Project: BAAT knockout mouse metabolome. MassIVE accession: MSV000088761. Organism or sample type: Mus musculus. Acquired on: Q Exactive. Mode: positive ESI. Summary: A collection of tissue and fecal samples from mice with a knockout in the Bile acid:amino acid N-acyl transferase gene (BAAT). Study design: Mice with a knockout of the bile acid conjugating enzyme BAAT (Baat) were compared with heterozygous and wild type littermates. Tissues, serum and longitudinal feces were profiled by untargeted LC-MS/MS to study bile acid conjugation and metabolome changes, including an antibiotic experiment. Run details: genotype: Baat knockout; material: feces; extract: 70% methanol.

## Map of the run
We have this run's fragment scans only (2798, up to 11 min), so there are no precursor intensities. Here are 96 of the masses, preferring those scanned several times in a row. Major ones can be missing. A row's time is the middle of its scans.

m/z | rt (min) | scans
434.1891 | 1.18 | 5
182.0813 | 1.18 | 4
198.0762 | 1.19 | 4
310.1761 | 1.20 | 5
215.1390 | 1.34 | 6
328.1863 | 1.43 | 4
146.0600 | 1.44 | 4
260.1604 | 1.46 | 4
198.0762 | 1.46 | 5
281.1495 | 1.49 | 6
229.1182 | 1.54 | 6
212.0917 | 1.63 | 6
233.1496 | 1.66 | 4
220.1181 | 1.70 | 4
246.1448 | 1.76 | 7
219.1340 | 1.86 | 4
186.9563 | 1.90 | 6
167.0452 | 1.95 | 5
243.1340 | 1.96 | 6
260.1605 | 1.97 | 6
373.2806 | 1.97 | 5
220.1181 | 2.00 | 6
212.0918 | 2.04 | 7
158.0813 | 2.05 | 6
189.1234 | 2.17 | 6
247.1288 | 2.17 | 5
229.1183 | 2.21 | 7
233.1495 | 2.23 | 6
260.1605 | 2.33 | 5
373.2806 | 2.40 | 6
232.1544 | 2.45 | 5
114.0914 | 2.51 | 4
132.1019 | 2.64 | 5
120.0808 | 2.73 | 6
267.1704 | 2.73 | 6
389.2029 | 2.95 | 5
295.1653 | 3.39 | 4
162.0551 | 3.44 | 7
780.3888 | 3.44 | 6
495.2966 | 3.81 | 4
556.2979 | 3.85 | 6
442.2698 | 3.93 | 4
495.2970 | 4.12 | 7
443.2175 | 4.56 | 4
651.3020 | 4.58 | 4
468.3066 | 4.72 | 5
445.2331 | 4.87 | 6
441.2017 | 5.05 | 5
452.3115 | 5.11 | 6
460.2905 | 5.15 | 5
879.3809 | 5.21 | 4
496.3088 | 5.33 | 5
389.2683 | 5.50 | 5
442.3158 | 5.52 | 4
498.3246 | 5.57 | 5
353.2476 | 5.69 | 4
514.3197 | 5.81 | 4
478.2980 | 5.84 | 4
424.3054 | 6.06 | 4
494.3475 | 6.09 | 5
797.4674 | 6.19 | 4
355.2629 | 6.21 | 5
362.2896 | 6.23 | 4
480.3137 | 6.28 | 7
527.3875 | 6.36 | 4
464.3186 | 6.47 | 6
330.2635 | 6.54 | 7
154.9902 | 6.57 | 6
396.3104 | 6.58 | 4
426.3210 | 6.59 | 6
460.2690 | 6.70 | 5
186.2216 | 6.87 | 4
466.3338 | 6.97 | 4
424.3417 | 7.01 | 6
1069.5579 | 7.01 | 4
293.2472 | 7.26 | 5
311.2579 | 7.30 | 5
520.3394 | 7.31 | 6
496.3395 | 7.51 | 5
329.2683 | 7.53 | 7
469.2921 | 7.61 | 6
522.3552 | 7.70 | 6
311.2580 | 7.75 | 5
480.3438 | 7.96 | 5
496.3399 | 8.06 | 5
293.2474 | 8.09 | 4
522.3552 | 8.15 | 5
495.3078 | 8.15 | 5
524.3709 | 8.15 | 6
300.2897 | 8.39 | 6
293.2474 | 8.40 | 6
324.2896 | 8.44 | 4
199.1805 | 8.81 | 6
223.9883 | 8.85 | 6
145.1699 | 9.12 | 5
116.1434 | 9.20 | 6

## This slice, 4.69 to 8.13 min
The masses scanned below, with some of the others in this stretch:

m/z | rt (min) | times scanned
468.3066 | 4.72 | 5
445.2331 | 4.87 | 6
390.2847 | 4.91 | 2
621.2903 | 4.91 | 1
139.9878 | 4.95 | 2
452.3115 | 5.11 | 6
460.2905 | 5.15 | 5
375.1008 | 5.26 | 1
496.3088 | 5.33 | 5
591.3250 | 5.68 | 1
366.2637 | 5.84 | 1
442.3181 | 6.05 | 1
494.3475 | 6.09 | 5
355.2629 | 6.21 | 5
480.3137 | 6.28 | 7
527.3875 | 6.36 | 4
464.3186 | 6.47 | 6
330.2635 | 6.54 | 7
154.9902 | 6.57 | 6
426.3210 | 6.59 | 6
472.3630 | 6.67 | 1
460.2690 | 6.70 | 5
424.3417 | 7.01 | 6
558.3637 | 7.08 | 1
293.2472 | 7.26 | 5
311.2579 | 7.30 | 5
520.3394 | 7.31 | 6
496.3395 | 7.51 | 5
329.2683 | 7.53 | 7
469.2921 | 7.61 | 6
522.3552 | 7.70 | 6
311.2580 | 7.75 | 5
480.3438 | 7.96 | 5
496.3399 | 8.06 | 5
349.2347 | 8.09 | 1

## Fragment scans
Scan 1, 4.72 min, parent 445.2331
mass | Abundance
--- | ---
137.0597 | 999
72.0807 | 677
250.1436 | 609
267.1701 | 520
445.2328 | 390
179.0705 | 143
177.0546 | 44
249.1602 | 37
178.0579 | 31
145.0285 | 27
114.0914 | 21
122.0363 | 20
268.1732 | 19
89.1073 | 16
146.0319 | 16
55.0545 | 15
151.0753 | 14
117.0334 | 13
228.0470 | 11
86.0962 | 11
Tentatively JBIR-94, COc1cc(CCC(=O)NCCCCNC(=O)CCc2ccc(O)c(OC)c2)ccc1O (C24H32N2O6, [M+H]+).
Possible structures for C24H32N2O6 [M+H]+ (probability):
- 69% JBIR-94, COc1cc(CCC(=O)NCCCCNC(=O)CCc2ccc(O)c(OC)c2)ccc1O
- 31% none of these
Peaks:
- m/z 445.2328 C24H33N2O6+ precursor
- m/z 267.1701 C14H23N2O3+
- m/z 250.1436 C14H20NO3+
- m/z 179.0705 C10H11O3+
- m/z 177.0546 C10H9O3+
- m/z 137.0597 C8H9O2+
- m/z 72.0807 C4H10N+

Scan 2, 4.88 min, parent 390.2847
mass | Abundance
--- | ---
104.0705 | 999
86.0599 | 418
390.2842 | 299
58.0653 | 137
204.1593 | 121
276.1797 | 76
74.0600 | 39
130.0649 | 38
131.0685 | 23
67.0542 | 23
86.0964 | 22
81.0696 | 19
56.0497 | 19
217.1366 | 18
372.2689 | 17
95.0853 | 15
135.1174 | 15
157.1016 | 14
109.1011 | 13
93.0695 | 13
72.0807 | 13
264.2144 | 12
Best ion formula, uncertain: C20H40NO6+. This scan alone may not settle the call.
Peaks:
- m/z 390.2842 C20H40NO6+ precursor
- m/z 276.1797 C13H26NO5+
- m/z 204.1593 C10H22NO3+
- m/z 104.0705 C4H10NO2+
- m/z 86.0599 C4H8NO+
- m/z 58.0653 C3H8N+

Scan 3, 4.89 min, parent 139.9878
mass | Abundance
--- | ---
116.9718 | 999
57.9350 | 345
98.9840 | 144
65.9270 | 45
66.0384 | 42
Reads as inorganic or metal-containing ion.

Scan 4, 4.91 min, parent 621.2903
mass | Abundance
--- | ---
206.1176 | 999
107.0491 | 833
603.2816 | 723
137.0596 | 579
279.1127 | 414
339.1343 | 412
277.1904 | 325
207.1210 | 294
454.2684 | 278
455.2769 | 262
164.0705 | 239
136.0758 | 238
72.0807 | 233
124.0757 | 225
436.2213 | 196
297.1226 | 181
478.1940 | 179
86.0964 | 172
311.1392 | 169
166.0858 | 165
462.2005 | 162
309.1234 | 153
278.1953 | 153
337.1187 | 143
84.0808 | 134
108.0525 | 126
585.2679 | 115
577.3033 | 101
Best ion formula, uncertain: C33H41N4O8+. This scan alone may not settle the call.
Peaks:
- m/z 603.2816 C33H39N4O7+
- m/z 577.3033 C32H41N4O6+
- m/z 462.2005 C23H30N2O8+•
- m/z 455.2769 C26H37N3O4+•
- m/z 454.2684 C26H36N3O4+
- m/z 436.2213 C22H32N2O7+•
- m/z 339.1343 C19H19N2O4+
- m/z 337.1187 C19H17N2O4+
- m/z 311.1392 C18H19N2O3+
- m/z 309.1234 C18H17N2O3+
- m/z 297.1226 C17H17N2O3+
- m/z 279.1127 C17H15N2O2+
- m/z 277.1904 C16H25N2O2+
- m/z 206.1176 C12H16NO2+
- m/z 166.0858 C9H12NO2+
- m/z 164.0705 C9H10NO2+
- m/z 137.0596 C8H9O2+
- m/z 136.0758 C8H10NO+
- m/z 124.0757 C7H10NO+
- m/z 107.0491 C7H7O+
- m/z 86.0964 C5H12N+
- m/z 84.0808 C5H10N+
- m/z 72.0807 C4H10N+

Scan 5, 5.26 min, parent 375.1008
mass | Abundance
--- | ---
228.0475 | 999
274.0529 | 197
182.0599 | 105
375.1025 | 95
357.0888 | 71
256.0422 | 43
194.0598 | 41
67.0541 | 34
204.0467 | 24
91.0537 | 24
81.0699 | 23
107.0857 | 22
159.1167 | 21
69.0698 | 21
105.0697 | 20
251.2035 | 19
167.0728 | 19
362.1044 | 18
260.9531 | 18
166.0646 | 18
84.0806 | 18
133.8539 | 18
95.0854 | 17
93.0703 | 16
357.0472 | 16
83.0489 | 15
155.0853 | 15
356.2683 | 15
C18H19N2O5S+; most likely C18H18N2O5S as [M+H]+. No structure assigned. Likely class: Carboxylic acids and derivatives.
Peaks:
- m/z 375.1025 C18H19N2O5S+ precursor
- m/z 274.0529 C14H12NO3S+
- m/z 256.0422 C14H10NO2S+
- m/z 228.0475 C13H10NOS+
- m/z 194.0598 C13H8NO+
- m/z 182.0599 C12H8NO+

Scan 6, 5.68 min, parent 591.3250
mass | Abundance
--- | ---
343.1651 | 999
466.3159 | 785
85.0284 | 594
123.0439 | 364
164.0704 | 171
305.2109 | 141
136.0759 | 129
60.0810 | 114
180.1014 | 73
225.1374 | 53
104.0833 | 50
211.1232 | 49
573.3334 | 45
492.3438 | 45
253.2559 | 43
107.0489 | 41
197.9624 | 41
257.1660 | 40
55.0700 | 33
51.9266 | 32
Fragments with one fitting formula: 136.0759 C8H10NO+, 123.0439 C7H7O2+, 85.0284 C4H5O2+, 60.0810 C3H10N+. Possible markers: 85.0284 (the acylcarnitine marker).

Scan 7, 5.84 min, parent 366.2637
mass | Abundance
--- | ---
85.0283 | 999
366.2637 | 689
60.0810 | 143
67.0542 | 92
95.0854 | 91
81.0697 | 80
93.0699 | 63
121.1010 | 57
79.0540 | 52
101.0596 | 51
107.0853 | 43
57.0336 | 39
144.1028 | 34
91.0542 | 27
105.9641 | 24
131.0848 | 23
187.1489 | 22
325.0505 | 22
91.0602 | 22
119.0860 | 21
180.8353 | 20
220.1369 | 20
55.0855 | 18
The ion is C21H36NO4+. Likely class: Fatty Acyls.
Peaks:
- m/z 366.2637 C21H36NO4+ precursor
- m/z 121.1010 C9H13+
- m/z 107.0853 C8H11+
- m/z 101.0596 C5H9O2+
- m/z 95.0854 C7H11+
- m/z 93.0699 C7H9+
- m/z 85.0283 C4H5O2+
- m/z 81.0697 C6H9+
- m/z 79.0540 C6H7+
- m/z 67.0542 C5H7+
- m/z 60.0810 C3H10N+

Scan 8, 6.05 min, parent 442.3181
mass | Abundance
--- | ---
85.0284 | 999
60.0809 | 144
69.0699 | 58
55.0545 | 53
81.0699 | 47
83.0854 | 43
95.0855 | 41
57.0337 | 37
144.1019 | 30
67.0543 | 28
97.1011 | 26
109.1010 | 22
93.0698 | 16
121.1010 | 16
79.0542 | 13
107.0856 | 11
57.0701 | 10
Tentatively the lipid CAR 17:2;O2 (C24H43NO6, [M+H]+).
Peaks:
- m/z 95.0855 C7H11+
- m/z 85.0284 C4H5O2+
- m/z 83.0854 C6H11+
- m/z 81.0699 C6H9+
- m/z 69.0699 C5H9+
- m/z 60.0809 C3H10N+
- m/z 55.0545 C4H7+

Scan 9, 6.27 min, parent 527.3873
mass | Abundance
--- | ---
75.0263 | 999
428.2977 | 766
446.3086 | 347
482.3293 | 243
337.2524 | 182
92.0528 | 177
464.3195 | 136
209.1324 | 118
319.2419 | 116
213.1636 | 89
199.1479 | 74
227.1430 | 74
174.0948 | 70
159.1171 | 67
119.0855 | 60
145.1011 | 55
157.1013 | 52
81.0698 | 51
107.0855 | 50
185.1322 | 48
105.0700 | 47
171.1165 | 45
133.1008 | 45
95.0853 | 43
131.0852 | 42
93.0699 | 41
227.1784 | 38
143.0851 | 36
Best ion formula, uncertain: C29H55N2O4S+.
Peaks:
- m/z 482.3293 C27H48NO4S+
- m/z 464.3195 C27H46NO3S+
- m/z 446.3086 C27H44NO2S+
- m/z 428.2977 C27H42NOS+
- m/z 337.2524 C16H37N2O3S+
- m/z 319.2419 C16H35N2O2S+
- m/z 227.1430 C16H19O+
- m/z 213.1636 C16H21+
- m/z 199.1479 C15H19+
- m/z 185.1322 C14H17+
- m/z 174.0948 C8H16NOS+
- m/z 171.1165 C13H15+
- m/z 159.1171 C12H15+
- m/z 157.1013 C12H13+
- m/z 145.1011 C11H13+
- m/z 133.1008 C10H13+
- m/z 131.0852 C10H11+
- m/z 119.0855 C9H11+
- m/z 107.0855 C8H11+
- m/z 105.0700 C8H9+
- m/z 95.0853 C7H11+
- m/z 93.0699 C7H9+
- m/z 92.0528 C3H10NS+
- m/z 81.0698 C6H9+
- m/z 75.0263 C3H7S+

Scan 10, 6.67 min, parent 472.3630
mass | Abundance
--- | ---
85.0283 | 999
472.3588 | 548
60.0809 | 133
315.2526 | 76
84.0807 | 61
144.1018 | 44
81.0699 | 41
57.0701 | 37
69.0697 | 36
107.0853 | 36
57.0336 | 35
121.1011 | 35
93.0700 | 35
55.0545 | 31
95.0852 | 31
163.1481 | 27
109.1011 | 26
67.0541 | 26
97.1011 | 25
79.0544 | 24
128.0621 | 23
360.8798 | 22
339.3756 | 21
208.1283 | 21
Lipid: CAR 19:1;O2 (C26H49NO6, [M+H]+).
Peaks:
- m/z 472.3588 C26H50NO6+ precursor
- m/z 315.2526 C18H35O4+
- m/z 144.1018 C7H14NO2+
- m/z 85.0283 C4H5O2+
- m/z 84.0807 C5H10N+
- m/z 81.0699 C6H9+
- m/z 60.0809 C3H10N+

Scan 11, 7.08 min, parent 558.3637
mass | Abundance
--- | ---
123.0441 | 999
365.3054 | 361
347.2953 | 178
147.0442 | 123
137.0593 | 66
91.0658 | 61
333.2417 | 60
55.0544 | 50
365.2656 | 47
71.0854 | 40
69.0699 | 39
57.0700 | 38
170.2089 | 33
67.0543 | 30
C29H52NO9+; most likely C29H48O9 as [M+NH4]+. No structure assigned.
Peaks:
- m/z 365.3054 C23H41O3+
- m/z 347.2953 C23H39O2+
- m/z 333.2417 C21H33O3+
- m/z 147.0442 C9H7O2+
- m/z 137.0593 C8H9O2+
- m/z 123.0441 C7H7O2+
- m/z 55.0544 C4H7+

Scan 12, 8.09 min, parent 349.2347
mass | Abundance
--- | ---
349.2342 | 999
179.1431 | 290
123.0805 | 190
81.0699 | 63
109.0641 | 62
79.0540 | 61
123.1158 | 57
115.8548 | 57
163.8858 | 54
The ion is C19H34NaO4+. Another ion of the same compound would help confirm this.
Peaks:
- m/z 349.2342 C19H34NaO4+ precursor
- m/z 179.1431 C12H19O+
- m/z 123.1158 C9H15+
- m/z 123.0805 C8H11O+
- m/z 109.0641 C7H9O+
- m/z 81.0699 C6H9+
- m/z 79.0540 C6H7+

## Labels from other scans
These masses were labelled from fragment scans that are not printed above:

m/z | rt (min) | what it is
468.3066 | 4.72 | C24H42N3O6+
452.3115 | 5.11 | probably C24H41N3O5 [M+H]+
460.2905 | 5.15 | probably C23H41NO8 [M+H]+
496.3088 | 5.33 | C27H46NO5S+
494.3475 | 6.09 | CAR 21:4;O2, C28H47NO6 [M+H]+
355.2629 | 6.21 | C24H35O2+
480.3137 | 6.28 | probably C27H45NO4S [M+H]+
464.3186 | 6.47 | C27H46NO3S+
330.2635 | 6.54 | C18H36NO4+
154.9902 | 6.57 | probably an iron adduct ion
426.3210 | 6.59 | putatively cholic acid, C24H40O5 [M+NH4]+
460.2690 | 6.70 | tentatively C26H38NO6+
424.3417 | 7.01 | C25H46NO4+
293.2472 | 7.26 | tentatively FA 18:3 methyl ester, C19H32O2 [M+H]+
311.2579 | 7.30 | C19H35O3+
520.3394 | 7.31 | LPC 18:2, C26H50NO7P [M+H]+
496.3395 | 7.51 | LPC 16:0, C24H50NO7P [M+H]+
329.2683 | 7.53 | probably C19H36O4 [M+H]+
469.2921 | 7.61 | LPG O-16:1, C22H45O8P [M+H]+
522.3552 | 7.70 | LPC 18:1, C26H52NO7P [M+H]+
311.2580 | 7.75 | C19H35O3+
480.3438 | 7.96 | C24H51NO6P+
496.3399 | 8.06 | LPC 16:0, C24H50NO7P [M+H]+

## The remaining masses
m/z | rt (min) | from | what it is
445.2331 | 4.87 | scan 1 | tentatively JBIR-94, C24H32N2O6 [M+H]+
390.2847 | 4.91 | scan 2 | tentatively C20H40NO6+
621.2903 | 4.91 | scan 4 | tentatively C33H41N4O8+
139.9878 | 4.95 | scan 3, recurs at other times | probably an inorganic or metal-containing ion (perhaps background, or a peak's tail)
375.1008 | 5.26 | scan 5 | probably C18H18N2O5S [M+H]+
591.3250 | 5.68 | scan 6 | not assigned
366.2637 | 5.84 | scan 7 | C21H36NO4+
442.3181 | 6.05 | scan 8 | tentatively CAR 17:2;O2, C24H43NO6 [M+H]+
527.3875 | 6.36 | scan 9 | tentatively C29H55N2O4S+
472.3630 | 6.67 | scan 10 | CAR 19:1;O2, C26H49NO6 [M+H]+
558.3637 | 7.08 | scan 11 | probably C29H48O9 [M+NH4]+
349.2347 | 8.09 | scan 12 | probably C19H34NaO4+